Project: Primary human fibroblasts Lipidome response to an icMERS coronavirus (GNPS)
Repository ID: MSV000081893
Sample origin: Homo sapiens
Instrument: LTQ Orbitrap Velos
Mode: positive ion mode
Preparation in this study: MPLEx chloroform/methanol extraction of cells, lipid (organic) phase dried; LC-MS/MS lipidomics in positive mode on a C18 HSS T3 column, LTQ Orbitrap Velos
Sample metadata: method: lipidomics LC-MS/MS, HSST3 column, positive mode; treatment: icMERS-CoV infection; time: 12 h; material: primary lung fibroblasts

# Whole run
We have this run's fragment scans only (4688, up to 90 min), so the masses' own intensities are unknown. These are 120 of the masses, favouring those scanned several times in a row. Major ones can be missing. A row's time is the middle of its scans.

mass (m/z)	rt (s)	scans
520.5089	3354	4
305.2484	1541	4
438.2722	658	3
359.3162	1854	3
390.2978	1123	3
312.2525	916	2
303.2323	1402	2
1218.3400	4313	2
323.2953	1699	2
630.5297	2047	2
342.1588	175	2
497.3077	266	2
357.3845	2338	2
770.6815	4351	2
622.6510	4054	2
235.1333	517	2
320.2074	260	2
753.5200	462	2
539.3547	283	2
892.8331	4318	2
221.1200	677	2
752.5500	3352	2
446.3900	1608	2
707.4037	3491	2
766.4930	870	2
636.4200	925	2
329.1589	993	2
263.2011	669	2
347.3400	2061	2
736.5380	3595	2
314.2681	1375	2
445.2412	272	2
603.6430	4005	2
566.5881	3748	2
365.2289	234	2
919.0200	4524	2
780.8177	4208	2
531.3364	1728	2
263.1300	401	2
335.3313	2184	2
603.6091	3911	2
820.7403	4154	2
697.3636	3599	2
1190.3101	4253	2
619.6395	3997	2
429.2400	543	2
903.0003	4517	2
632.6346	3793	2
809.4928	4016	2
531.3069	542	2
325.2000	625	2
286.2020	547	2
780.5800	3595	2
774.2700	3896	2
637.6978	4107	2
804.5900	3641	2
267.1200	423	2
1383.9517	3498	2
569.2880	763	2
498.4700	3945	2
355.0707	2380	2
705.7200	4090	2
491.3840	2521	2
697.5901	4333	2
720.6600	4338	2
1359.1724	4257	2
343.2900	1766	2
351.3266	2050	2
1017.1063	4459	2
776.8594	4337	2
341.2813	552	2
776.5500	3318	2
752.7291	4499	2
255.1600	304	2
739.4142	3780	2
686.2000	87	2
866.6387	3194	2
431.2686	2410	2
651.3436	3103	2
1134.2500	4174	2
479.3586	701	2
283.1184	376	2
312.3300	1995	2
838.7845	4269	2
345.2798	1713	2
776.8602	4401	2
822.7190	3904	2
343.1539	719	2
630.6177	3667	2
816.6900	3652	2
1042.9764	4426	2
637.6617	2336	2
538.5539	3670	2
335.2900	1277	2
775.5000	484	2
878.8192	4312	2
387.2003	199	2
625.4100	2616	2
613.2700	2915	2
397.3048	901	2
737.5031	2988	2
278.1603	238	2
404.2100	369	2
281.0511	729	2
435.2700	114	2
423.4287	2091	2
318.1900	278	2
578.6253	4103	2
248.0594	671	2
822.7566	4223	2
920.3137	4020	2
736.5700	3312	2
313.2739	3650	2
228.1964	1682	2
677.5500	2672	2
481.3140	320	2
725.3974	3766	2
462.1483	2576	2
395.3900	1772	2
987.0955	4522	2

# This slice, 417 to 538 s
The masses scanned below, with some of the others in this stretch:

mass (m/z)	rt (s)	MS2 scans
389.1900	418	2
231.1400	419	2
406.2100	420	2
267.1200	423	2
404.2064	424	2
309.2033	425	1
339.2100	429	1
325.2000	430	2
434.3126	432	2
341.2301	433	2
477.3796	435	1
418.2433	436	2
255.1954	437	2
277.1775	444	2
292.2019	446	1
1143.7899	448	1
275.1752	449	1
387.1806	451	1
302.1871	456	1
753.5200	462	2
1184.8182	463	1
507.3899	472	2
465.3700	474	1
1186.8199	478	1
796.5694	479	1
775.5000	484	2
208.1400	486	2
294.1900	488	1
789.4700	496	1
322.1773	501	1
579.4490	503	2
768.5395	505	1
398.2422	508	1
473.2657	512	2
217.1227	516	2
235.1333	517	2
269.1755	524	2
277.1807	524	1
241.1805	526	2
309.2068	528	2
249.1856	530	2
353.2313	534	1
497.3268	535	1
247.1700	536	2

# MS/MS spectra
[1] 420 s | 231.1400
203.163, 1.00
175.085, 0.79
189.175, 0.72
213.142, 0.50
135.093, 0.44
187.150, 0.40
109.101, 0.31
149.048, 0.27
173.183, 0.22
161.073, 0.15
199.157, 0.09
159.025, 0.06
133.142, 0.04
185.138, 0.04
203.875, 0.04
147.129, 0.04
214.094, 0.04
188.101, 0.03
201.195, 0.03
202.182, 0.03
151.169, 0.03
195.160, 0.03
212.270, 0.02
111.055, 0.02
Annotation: The ion is C15H19O2+. A better scan would help confirm this. Some main peaks are unassigned, so the spectrum may be mixed.

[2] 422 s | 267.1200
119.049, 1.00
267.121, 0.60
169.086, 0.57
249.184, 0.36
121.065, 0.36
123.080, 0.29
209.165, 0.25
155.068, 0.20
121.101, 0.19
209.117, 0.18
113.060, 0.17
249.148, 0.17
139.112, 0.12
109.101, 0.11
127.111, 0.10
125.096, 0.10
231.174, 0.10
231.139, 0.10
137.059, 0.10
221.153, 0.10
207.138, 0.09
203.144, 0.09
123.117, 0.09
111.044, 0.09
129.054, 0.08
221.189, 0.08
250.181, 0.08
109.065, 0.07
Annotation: Tentative composition C14H19O5+. This ion alone may not settle the call.
Peak formulas, by exact mass: 109.065: C7H9O+; 109.101: C8H13+; 111.044: C6H7O2+; 113.060: C6H9O2+; 119.049: C8H7O+; 121.065: C8H9O+; 121.101: C9H13+; 123.080: C8H11O+; 123.117: C9H15+; 125.096: C8H13O+; 127.111: C8H15O+; 129.054: C6H9O3+; 137.059: C8H9O2+; 139.112: C9H15O+; 169.086: C9H13O3+ (loss of C5H6O2); 209.117: C12H17O3+ (loss of C2H2O2); 267.121: C14H19O5+ precursor

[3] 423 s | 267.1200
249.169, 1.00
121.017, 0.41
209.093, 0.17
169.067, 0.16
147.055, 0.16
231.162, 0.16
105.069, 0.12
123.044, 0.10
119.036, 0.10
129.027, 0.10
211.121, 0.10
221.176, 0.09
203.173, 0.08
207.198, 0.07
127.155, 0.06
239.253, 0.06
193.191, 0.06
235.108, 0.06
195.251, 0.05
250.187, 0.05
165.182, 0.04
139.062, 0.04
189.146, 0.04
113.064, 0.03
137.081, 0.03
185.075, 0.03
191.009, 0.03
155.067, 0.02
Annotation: Tentative composition C14H19O5+. A better scan would help confirm this. Some main peaks are unassigned, so the spectrum may be mixed.

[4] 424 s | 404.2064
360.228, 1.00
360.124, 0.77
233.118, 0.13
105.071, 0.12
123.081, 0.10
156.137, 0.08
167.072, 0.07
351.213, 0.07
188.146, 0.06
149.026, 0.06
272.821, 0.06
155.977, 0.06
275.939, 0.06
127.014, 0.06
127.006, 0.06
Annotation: Tentative composition C22H31ClN3O2+. A better scan would help confirm this. Some main peaks are unassigned, so the spectrum may be mixed.

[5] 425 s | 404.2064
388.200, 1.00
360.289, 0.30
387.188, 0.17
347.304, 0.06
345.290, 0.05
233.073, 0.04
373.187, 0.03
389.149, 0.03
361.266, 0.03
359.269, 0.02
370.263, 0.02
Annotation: Tentative composition C22H31ClN3O2+. A better scan would help confirm this. Some main peaks are unassigned, so the spectrum may be mixed.

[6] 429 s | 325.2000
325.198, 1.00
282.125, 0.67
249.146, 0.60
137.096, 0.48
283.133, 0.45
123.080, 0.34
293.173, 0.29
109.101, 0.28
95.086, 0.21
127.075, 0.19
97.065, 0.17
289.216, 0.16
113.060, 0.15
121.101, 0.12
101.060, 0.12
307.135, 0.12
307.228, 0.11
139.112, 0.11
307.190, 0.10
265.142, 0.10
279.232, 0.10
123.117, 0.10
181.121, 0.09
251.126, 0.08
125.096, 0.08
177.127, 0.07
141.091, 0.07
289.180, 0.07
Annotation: Tentative composition C18H29O5+. A better scan would help confirm this.
Peak formulas, by exact mass: 95.086: C7H11+; 97.065: C6H9O+; 101.060: C5H9O2+; 109.101: C8H13+; 113.060: C6H9O2+; 121.101: C9H13+; 123.080: C8H11O+; 123.117: C9H15+; 125.096: C8H13O+; 127.075: C7H11O2+; 137.096: C9H13O+; 139.112: C9H15O+; 141.091: C8H13O2+; 177.127: C12H17O+; 181.121: C11H17O2+; 251.126: C14H19O4+ (loss of C4H10O); 265.142: C15H21O4+ (loss of C3H8O); 289.180: C18H25O3+ (loss of 2 H2O); 293.173: C17H25O4+ (loss of CH4O); 307.190: C18H27O4+ (loss of H2O); 325.198: C18H29O5+ precursor

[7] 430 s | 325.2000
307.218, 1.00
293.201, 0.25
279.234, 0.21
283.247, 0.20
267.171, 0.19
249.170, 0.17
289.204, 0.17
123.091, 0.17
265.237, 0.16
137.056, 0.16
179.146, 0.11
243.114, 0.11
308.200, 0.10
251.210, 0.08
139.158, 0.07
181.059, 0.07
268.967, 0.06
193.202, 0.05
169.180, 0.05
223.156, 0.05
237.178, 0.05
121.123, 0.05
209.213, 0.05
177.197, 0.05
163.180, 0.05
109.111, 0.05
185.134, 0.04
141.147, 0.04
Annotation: Tentative composition C18H29O5+. A better scan would help confirm this. Some main peaks are unassigned, so the spectrum may be mixed.

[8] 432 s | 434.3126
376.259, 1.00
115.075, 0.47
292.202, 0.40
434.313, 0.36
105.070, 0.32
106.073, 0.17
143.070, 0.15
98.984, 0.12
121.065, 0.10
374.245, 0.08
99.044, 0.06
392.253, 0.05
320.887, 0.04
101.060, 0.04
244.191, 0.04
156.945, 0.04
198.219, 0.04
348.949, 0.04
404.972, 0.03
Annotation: No confident formula. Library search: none.

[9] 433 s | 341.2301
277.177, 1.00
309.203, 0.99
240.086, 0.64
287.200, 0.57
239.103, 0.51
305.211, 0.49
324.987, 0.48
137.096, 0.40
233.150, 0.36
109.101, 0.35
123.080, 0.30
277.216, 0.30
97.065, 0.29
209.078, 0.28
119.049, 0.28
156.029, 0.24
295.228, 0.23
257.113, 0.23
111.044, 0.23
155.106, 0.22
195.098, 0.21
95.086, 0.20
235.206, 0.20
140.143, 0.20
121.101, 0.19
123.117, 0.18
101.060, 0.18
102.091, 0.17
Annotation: Mass differences fit CH4O to 309.203, 2 H2O to 305.211, 3 H2O to 287.200, CH2O2 + H2O to 277.216. By mass alone: 140.143 C9H18N+, 109.101 C8H13+, 95.086 C7H11+. No confident formula. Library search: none.

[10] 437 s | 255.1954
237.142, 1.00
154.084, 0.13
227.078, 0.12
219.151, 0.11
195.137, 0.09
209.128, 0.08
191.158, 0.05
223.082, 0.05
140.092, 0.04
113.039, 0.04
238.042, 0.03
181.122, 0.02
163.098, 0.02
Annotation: The ion is C15H27O3+. A better scan would help confirm this. Some main peaks are unassigned, so the spectrum may be mixed.

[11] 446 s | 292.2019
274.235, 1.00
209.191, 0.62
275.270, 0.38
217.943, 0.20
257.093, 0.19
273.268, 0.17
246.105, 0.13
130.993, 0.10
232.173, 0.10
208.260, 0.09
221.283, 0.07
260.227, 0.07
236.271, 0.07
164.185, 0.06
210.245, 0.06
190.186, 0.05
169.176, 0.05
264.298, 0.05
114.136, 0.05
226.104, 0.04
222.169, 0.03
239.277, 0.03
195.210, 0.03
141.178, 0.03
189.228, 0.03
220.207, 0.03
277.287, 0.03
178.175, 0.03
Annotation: Tentative composition C16H26N3O2+. A better scan would help confirm this.

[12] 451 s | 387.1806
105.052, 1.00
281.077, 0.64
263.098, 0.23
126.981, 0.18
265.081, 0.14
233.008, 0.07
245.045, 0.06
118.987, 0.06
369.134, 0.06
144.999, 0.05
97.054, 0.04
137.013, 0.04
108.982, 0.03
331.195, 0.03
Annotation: Tentative composition C22H27O6+. This ion alone may not settle the call. Some main peaks are unassigned, so the spectrum may be mixed.

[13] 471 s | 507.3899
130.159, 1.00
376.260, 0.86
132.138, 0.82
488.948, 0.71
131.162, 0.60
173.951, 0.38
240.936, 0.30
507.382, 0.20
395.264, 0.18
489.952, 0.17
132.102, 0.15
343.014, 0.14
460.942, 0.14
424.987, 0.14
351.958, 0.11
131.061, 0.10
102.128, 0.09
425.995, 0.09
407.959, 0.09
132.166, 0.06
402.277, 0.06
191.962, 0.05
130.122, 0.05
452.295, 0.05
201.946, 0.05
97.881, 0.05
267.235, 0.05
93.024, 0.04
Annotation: By mass alone: 132.138 C7H18NO+, 130.159 C8H20N+, 102.128 C6H16N+. No confident formula. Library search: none.

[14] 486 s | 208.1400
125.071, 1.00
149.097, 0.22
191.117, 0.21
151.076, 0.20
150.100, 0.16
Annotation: No confident formula. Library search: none.

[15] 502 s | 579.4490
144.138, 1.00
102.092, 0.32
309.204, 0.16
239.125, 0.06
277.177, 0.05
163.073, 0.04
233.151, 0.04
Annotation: Candidate ion formulas, none certain: C30H64N2O6P+ 0.34. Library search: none.

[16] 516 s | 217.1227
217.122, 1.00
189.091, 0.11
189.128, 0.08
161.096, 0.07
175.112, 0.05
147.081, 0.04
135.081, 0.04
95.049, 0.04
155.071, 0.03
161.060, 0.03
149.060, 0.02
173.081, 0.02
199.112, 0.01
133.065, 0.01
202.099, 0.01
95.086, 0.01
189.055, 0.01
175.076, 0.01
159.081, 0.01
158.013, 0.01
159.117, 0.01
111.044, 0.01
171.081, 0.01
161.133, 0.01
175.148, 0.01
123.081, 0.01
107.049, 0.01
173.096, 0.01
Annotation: C14H17O2+; most likely C14H16O2 as [M+H]+. No structure assigned.
Peak formulas, by exact mass: 95.049: C6H7O+; 95.086: C7H11+; 107.049: C7H7O+; 111.044: C6H7O2+; 123.081: C8H11O+ (loss of C6H6O); 133.065: C9H9O+ (loss of C5H8O); 135.081: C9H11O+ (loss of C5H6O); 147.081: C10H11O+ (loss of C4H6O); 149.060: C9H9O2+ (loss of C5H8); 159.081: C11H11O+ (loss of C3H6O); 159.117: C12H15+ (loss of C2H2O2); 161.060: C10H9O2+ (loss of C4H8); 161.096: C11H13O+ (loss of C3H4O); 161.133: C12H17+ (loss of C2O2); 171.081: C12H11O+ (loss of C2H6O); 173.096: C12H13O+ (loss of C2H4O); 175.076: C11H11O2+ (loss of C3H6); 175.112: C12H15O+ (loss of C2H2O); 189.091: C12H13O2+ (loss of C2H4); 189.128: C13H17O+ (loss of CO); 199.112: C14H15O+ (loss of H2O); 217.122: C14H17O2+ precursor

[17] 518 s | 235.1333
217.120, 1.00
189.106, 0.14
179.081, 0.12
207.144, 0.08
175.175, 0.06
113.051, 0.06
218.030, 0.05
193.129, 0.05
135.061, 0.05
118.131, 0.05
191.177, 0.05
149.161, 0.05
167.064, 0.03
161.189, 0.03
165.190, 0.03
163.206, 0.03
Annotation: The ion is C14H19O3+. A better scan would help confirm this.

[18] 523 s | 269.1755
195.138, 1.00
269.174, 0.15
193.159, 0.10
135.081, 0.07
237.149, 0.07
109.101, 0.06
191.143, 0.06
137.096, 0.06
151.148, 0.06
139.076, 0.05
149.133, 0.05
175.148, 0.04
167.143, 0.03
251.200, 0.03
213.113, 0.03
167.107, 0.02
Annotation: C15H25O4+; most likely C15H24O4 as [M+H]+. No structure assigned.
Peak formulas, by exact mass: 109.101: C8H13+; 135.081: C9H11O+; 137.096: C9H13O+; 139.076: C8H11O2+; 149.133: C11H17+; 151.148: C11H19+; 191.143: C13H19O+ (loss of C2H6O3); 193.159: C13H21O+ (loss of C2H4O3); 195.138: C12H19O2+ (loss of C3H6O2); 237.149: C14H21O3+ (loss of CH4O); 269.174: C15H25O4+ precursor

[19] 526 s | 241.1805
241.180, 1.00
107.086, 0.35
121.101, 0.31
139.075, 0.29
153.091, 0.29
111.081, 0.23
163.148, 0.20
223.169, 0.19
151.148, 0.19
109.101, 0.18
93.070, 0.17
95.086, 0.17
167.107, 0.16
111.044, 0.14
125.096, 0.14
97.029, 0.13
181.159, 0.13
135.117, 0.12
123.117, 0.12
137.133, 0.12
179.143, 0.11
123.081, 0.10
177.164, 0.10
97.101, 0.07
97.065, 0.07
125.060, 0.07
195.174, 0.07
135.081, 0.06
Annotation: Level 3: related to the [M+H-H2O]+ ion of 12-Hydroxy lauric acid, O=C(O)CCCCCCCCCCCO, with +C2H2O (+42.0106 Da). 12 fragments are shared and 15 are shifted. That gives C14H25O3+. The scaffold is a hypothesis.
Peak formulas, by exact mass: 93.070: C7H9+; 95.086: C7H11+; 97.065: C6H9O+; 97.101: C7H13+; 107.086: C8H11+; 109.101: C8H13+; 111.081: C7H11O+; 121.101: C9H13+; 123.081: C8H11O+; 123.117: C9H15+; 125.060: C7H9O2+; 125.096: C8H13O+; 135.117: C10H15+; 137.133: C10H17+; 139.075: C8H11O2+; 153.091: C9H13O2+ (loss of C5H12O); 163.148: C12H19+ (loss of C2H6O3); 167.107: C10H15O2+ (loss of C4H10O); 179.143: C12H19O+ (loss of C2H6O2); 181.159: C12H21O+ (loss of C2H4O2); 223.169: C14H23O2+ (loss of H2O); 241.180: C14H25O3+ precursor

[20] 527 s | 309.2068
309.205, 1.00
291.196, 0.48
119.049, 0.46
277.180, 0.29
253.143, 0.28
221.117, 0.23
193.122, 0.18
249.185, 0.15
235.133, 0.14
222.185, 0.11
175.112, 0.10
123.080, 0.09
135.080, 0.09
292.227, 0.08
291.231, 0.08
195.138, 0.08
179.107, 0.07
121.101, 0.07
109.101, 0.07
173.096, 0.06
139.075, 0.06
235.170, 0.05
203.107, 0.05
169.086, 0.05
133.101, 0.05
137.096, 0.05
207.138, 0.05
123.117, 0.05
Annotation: Tentative composition C18H29O4+.
Peak formulas, by exact mass: 109.101: C8H13+; 119.049: C8H7O+; 121.101: C9H13+; 123.080: C8H11O+; 123.117: C9H15+; 133.101: C10H13+; 135.080: C9H11O+; 137.096: C9H13O+; 139.075: C8H11O2+; 169.086: C9H13O3+; 175.112: C12H15O+; 179.107: C11H15O2+; 193.122: C12H17O2+; 195.138: C12H19O2+; 207.138: C13H19O2+; 221.117: C13H17O3+ (loss of C5H12O); 235.133: C14H19O3+ (loss of C4H10O); 235.170: C15H23O2+ (loss of C3H6O2); 249.185: C16H25O2+ (loss of C2H4O2); 253.143: C14H21O4+ (loss of C4H8); 277.180: C17H25O3+ (loss of CH4O); 291.196: C18H27O3+ (loss of H2O); 309.205: C18H29O4+ precursor

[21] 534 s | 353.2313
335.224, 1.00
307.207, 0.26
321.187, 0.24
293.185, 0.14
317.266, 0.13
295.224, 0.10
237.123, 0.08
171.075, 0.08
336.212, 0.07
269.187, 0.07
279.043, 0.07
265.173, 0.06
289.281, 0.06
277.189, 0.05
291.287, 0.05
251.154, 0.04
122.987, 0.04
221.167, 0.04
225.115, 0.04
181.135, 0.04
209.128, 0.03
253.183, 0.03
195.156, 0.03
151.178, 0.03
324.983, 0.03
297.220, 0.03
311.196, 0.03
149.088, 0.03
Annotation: Mass differences fit H2O to 335.224. Candidate ion formulas, none certain: C21H29N4O+ 0.08. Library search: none.

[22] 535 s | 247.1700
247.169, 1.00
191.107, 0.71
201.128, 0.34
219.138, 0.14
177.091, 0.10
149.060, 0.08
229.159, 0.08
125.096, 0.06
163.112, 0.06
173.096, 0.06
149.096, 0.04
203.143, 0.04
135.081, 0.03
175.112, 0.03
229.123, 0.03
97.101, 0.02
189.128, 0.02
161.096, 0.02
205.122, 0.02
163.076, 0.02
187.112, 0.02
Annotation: C16H23O2+; most likely C16H22O2 as [M+H]+. No structure assigned.
Peak formulas, by exact mass: 125.096: C8H13O+; 135.081: C9H11O+; 149.060: C9H9O2+ (loss of C7H14); 149.096: C10H13O+ (loss of C6H10O); 163.112: C11H15O+ (loss of C5H8O); 173.096: C12H13O+ (loss of C4H10O); 175.112: C12H15O+ (loss of C4H8O); 177.091: C11H13O2+ (loss of C5H10); 191.107: C12H15O2+ (loss of C4H8); 201.128: C14H17O+ (loss of C2H6O); 203.143: C14H19O+ (loss of C2H4O); 219.138: C14H19O2+ (loss of C2H4); 229.159: C16H21O+ (loss of H2O); 247.169: C16H23O2+ precursor

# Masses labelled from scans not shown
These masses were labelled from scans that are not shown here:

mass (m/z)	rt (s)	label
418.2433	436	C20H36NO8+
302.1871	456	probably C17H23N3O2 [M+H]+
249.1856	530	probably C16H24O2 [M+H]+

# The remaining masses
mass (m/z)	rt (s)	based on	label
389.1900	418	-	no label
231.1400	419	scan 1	probably C15H19O2+ (the spectrum may be mixed)
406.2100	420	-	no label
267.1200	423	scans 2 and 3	tentatively C14H19O5+
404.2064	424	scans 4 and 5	tentatively C22H31ClN3O2+ (the spectrum may be mixed)
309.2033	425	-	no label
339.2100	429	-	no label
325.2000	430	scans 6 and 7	tentatively C18H29O5+
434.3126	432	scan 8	no label
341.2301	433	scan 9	no label
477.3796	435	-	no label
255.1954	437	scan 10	probably C15H27O3+ (the spectrum may be mixed)
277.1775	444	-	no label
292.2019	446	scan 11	tentatively C16H26N3O2+
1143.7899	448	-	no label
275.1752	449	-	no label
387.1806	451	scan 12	tentatively C22H27O6+ (the spectrum may be mixed)
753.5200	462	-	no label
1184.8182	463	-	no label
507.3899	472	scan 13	no label
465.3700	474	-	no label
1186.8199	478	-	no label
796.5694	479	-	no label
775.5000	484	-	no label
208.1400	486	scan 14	no label
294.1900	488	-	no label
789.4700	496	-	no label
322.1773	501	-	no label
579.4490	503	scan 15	no label
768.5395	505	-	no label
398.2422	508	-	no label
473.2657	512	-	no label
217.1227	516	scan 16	probably C14H16O2 [M+H]+
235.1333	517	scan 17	probably C14H19O3+
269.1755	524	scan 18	probably C15H24O4 [M+H]+
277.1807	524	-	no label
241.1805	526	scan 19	C14H25O3+
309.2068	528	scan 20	tentatively C18H29O4+
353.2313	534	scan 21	no label
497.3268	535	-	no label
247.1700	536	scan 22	probably C16H22O2 [M+H]+